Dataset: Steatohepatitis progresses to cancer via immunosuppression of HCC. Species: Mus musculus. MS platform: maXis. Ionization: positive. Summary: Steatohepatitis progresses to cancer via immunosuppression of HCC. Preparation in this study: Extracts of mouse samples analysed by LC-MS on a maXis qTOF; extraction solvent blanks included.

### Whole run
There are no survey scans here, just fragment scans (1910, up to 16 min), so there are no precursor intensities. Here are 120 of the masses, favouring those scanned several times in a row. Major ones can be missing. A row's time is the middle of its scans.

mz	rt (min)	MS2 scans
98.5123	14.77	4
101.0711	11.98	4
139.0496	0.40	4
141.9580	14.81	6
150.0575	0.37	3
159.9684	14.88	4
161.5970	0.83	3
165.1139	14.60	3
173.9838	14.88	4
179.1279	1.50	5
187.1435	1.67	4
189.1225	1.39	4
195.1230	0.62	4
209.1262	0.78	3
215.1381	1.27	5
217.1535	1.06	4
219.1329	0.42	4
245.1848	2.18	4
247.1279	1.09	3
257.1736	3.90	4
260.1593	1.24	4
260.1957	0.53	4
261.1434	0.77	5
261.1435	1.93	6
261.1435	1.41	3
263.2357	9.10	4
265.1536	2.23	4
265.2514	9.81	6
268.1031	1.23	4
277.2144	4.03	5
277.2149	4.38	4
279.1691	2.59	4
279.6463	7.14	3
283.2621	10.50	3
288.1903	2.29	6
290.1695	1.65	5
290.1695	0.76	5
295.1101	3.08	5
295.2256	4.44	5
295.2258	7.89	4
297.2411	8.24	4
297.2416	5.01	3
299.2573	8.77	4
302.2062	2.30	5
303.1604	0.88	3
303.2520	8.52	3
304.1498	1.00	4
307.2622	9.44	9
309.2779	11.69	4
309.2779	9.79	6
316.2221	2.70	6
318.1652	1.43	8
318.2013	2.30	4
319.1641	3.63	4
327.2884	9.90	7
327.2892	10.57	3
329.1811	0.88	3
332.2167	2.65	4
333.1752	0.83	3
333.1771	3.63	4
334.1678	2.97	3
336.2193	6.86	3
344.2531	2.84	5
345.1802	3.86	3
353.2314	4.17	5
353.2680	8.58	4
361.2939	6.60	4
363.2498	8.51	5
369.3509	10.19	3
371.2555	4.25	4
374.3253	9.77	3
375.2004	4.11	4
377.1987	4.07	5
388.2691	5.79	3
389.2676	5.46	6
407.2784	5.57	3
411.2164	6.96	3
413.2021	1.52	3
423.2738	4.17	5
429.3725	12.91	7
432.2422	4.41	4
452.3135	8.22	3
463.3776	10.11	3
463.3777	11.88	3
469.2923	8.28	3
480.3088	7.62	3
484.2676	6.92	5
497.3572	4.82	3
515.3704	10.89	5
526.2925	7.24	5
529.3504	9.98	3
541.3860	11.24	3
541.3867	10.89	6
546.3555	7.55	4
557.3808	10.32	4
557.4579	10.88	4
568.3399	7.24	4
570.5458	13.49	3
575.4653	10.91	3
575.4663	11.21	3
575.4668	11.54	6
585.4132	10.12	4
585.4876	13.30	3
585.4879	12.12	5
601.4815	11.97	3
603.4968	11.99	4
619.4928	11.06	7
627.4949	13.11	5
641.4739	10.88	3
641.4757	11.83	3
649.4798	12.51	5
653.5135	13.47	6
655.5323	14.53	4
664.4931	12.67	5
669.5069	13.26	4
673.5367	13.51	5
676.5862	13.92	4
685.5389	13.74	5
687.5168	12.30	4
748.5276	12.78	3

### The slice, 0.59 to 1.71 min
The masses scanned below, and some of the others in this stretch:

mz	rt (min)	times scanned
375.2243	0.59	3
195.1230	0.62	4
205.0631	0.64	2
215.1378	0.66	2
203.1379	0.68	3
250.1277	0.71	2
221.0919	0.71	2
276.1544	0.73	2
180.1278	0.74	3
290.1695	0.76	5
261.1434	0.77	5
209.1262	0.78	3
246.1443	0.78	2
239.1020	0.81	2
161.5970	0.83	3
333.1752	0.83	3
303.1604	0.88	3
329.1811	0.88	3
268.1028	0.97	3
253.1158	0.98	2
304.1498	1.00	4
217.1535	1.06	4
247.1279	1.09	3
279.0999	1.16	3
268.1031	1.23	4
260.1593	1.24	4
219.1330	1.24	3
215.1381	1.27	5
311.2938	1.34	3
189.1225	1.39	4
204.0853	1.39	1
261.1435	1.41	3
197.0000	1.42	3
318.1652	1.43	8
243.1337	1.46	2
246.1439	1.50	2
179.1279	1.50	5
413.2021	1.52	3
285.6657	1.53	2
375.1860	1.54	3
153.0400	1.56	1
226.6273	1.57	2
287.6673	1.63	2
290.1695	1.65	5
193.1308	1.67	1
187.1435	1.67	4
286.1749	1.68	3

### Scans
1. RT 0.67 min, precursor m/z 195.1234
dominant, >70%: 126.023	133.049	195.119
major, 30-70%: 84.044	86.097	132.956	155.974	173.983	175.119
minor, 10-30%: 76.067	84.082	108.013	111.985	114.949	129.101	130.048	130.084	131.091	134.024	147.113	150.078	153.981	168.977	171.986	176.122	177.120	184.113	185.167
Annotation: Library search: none. Formula: undetermined. Low-mass fragments fit 86.097 C5H12N+, 84.082 C5H10N+.

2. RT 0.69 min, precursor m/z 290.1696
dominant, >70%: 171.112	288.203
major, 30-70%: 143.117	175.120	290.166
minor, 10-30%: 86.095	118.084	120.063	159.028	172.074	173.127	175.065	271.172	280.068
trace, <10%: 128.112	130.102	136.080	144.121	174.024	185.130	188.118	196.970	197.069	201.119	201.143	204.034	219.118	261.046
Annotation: C12H24N3O5+; most likely C12H23N3O5 as [M+H]+. No structure assigned. A better scan would help confirm this.
Peaks: 188.118 = C11H14N3+; 173.127 = C8H17N2O2+ (C4H7NO3 lost); 171.112 = C8H15N2O2+ (C4H9NO3 lost); 159.028 = C6H7O5+ (C6H17N3 lost); 143.117 = C7H15N2O+ (C5H9NO4 lost); 86.095 = C5H12N+

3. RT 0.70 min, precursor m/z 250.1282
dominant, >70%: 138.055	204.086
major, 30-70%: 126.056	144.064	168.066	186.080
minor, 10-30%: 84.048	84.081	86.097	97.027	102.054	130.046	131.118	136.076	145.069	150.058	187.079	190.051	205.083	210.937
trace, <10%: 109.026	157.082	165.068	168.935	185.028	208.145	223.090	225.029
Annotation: C10H20NO6+; most likely C10H19NO6 as [M+H]+. No structure assigned. Class: Organooxygen compounds.
Candidates for C10H19NO6 [M+H]+, with the chance of each: CCOC1OC(CO)C(O)C(O)C1NC(C)=O 21%; COC1OC(CO)C(O)C(OC)C1NC(C)=O 11%; CCOC1C(O)C(CO)OC(O)C1NC(C)=O (in silico) 4%; none of these 64%
Peaks: 204.086 = C8H14NO5+ (C2H6O lost); 168.066 = C8H10NO3+; 138.055 = C7H8NO2+; 136.076 = C8H10NO+; 126.056 = C6H8NO2+; 102.054 = C4H8NO2+ (C6H12O4 lost); 97.027 = C5H5O2+; 86.097 = C5H12N+ (C5H8O6 lost); 84.081 = C5H10N+ (C5H10O6 lost)

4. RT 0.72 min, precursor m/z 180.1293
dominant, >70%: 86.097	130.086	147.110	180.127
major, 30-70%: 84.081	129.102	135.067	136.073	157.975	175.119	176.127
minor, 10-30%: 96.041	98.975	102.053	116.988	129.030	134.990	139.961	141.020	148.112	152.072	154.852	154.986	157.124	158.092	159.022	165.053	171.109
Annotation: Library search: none. Formula: undetermined.

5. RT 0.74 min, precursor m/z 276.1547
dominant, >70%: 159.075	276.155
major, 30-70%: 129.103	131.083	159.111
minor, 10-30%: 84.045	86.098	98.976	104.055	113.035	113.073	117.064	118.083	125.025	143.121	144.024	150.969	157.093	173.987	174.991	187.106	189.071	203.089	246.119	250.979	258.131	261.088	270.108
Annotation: Best ion formula, uncertain: C11H22N3O5+.

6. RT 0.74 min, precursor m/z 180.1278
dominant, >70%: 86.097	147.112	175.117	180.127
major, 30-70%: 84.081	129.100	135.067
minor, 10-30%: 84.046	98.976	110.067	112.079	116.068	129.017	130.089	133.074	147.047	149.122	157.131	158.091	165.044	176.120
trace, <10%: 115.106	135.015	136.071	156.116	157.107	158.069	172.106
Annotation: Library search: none. Formula: undetermined. Low-mass fragments fit 86.097 C5H12N+.

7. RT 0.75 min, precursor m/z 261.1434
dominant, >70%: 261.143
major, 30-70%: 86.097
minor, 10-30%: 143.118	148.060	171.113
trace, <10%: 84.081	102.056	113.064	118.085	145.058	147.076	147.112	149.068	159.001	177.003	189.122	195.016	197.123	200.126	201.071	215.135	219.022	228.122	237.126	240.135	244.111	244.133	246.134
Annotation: [M+H]+ of C11H20N2O5; a weak lead is Isoleucylglutamate, CCC(C)C(N)C(=O)NC(CCC(=O)O)C(=O)O or something close to it. Class: Carboxylic acids and derivatives.
Peaks: 261.143 = C11H21N2O5+ (precursor); 189.122 = C8H17N2O3+ (C3H4O2 lost); 171.113 = C8H15N2O2+ (C3H6O3 lost); 148.060 = C5H10NO4+ (C6H11NO lost); 147.076 = C5H11N2O3+ (C6H10O2 lost); 143.118 = C7H15N2O+ (C4H6O4 lost); 118.085 = C5H12NO2+ (C6H9NO3 lost); 102.056 = C4H8NO2+ (C7H13NO3 lost); 86.097 = C5H12N+ (C6H9NO5 lost)

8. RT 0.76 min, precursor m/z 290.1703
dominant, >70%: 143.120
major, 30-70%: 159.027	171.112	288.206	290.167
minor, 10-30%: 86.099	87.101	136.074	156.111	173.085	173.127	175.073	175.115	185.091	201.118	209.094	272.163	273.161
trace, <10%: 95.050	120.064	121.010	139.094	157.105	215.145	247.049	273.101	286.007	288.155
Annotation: Best ion formula, uncertain: C12H24N3O5+. A better scan would help confirm this.

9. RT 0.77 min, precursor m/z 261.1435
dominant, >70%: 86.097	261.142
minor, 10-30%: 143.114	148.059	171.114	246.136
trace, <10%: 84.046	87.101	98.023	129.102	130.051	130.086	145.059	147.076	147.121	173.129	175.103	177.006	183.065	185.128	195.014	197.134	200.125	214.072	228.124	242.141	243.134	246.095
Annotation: C11H21N2O5+; most likely C11H20N2O5 as [M+H]+. No structure assigned. Class: Carboxylic acids and derivatives. A better scan would help confirm this.
Candidates for C11H20N2O5 [M+H]+, with the chance of each: Leu-Glu, CC(C)CC(N)C(=O)NC(CCC(=O)O)C(=O)O 8%; Isoleucylglutamate, CCC(C)C(N)C(=O)NC(CCC(=O)O)C(=O)O 5%; none of these 87%
Peaks: 261.142 = C11H21N2O5+ (precursor); 243.134 = C11H19N2O4+ (H2O lost); 147.076 = C5H11N2O3+ (C6H10O2 lost); 130.051 = C5H8NO3+ (C6H13NO2 lost); 129.102 = C6H13N2O+ (C5H8O4 lost); 86.097 = C5H12N+ (C6H9NO5 lost)

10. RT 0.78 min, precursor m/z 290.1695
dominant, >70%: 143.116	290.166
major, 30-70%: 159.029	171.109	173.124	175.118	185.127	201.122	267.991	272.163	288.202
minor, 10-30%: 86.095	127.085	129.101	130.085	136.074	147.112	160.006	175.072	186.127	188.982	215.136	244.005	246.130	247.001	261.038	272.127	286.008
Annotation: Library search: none. Formula: undetermined. Low-mass fragments fit 147.112 C6H15N2O2+, 86.095 C5H12N+.

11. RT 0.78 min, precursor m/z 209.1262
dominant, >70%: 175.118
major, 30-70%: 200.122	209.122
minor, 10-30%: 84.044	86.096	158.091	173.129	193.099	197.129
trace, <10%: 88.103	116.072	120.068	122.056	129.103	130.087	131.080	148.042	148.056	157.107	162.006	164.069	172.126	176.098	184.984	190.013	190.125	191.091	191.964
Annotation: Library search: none. Formula: undetermined. Low-mass fragments fit 131.080 C5H11N2O2+, 130.087 C6H12NO2+, 129.103 C6H13N2O+, 86.096 C5H12N+, 84.044 C4H6NO+.

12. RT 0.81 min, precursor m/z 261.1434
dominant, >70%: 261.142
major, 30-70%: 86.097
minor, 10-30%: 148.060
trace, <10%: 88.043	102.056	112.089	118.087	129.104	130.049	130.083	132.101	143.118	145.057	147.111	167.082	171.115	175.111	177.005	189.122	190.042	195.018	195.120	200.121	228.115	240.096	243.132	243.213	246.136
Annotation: [M+H]+ of C11H20N2O5; a weak lead is Isoleucylglutamate, CCC(C)C(N)C(=O)NC(CCC(=O)O)C(=O)O or something close to it. Class: Carboxylic acids and derivatives.
Peaks: 261.142 = C11H21N2O5+ (precursor); 189.122 = C8H17N2O3+ (C3H4O2 lost); 167.082 = C8H11N2O2+; 148.060 = C5H10NO4+ (C6H11NO lost); 143.118 = C7H15N2O+ (C4H6O4 lost); 130.049 = C5H8NO3+ (C6H13NO2 lost); 118.087 = C5H12NO2+ (C6H9NO3 lost); 86.097 = C5H12N+ (C6H9NO5 lost)

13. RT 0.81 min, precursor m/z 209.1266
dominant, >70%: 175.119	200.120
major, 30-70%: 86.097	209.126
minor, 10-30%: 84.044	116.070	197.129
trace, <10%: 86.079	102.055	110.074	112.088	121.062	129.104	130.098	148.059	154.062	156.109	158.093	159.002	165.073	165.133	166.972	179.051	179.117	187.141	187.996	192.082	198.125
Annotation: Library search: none. Formula: undetermined. Low-mass fragments fit 116.070 C5H10NO2+, 102.055 C4H8NO2+, 86.097 C5H12N+, 84.044 C4H6NO+.

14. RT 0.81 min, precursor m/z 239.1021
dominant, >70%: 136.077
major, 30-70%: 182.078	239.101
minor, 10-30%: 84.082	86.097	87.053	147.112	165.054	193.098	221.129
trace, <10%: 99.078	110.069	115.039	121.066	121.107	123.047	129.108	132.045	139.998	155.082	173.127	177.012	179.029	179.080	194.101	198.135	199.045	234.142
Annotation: Composition C11H15N2O4+; not identified further.

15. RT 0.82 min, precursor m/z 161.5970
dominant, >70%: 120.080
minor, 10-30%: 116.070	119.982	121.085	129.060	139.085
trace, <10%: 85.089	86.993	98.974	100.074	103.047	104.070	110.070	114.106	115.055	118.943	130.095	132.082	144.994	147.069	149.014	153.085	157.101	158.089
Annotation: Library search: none. Formula: undetermined.

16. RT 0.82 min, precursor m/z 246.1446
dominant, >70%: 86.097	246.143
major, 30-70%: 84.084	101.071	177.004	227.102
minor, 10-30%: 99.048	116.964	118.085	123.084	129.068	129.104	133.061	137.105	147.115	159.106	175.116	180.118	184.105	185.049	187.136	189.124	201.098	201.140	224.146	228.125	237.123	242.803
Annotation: Best ion formula, uncertain: C10H20N3O4+. A better scan would help confirm this. Much of the strong signal is not assigned to this ion.

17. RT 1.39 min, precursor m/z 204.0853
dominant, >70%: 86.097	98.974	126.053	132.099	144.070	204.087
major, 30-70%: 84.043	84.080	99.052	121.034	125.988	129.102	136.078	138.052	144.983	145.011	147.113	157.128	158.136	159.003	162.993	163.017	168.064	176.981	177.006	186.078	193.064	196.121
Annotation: Best ion formula, uncertain: C8H14NO5+. May be an in-source fragment. Much of the strong signal is not assigned to this ion.

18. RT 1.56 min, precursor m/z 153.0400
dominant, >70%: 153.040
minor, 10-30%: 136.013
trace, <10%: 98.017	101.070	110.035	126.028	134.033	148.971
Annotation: [M+H]+ of C5H4N4O2; best candidate, uncertain: Oxypurinol, O=c1nc2[nH][nH]cc-2c(=O)[nH]1.
Candidates for C5H4N4O2 [M+H]+, with the chance of each: Oxypurinol, O=c1nc2[nH][nH]cc-2c(=O)[nH]1 61%; 3-hydroxy-7H-purin-6-one, O=c1ncn(O)c2nc[nH]c12 5%; none of these 34%
Peaks: 153.040 = C5H5N4O2+ (precursor); 126.028 = C4H4N3O2+ (HCN lost); 110.035 = C4H4N3O+ (HNCO lost)

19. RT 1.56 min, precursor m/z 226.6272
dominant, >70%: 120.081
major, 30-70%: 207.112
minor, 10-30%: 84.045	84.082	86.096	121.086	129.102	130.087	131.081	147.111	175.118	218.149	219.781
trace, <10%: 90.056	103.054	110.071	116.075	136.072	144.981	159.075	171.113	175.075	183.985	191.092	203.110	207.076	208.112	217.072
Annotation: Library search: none. Formula: undetermined.

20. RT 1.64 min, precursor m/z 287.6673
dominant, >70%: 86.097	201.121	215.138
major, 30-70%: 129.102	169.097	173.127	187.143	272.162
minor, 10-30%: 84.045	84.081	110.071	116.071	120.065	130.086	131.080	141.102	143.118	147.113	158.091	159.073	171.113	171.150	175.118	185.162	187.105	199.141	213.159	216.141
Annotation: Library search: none. Formula: undetermined. Low-mass fragments fit 86.097 C5H12N+, 84.081 C5H10N+, 84.045 C4H6NO+.

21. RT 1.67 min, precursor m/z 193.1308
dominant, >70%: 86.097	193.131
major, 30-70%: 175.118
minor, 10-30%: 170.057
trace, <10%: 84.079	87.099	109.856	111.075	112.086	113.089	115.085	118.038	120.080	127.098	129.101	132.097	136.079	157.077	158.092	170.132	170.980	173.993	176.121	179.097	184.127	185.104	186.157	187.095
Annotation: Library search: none. Formula: undetermined. Low-mass fragments fit 120.080 C8H10N+, 86.097 C5H12N+.

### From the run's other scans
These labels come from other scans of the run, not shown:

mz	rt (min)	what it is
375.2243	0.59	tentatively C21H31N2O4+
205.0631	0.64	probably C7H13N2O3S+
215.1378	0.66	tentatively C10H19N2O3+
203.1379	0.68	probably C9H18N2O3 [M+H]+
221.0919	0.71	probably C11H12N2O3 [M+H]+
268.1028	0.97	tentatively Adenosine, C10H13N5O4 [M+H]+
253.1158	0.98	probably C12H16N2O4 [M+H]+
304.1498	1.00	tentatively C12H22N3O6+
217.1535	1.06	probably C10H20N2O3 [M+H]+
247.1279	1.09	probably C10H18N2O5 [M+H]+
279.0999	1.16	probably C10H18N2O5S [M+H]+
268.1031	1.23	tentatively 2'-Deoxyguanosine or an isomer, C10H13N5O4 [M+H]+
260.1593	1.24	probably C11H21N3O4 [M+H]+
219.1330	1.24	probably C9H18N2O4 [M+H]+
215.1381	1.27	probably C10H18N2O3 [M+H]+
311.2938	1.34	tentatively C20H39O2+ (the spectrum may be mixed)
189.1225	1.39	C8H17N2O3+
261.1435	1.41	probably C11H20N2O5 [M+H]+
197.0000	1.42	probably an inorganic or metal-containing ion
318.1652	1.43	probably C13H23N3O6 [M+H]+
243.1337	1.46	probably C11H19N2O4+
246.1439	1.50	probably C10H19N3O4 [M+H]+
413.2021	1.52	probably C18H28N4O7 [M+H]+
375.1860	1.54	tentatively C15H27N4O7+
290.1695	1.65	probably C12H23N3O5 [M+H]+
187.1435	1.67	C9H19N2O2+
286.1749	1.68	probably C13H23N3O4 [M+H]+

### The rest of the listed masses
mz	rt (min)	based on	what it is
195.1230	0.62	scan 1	unknown
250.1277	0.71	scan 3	probably C10H19NO6 [M+H]+
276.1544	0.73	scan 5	tentatively C11H22N3O5+
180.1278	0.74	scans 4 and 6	unknown
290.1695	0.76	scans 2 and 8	probably C12H23N3O5 [M+H]+
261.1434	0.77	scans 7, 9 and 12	tentatively Isoleucylglutamate or an isomer, C11H20N2O5 [M+H]+
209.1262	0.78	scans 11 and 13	unknown
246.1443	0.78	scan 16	tentatively C10H20N3O4+ (the spectrum may be mixed)
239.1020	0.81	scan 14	probably C11H15N2O4+
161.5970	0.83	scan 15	unknown
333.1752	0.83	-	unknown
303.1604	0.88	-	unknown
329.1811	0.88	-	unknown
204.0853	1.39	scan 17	tentatively C8H14NO5+ (the spectrum may be mixed)
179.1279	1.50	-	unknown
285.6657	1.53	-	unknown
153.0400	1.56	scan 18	tentatively Oxypurinol, C5H4N4O2 [M+H]+
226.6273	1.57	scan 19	unknown
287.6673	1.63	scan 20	unknown
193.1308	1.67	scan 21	unknown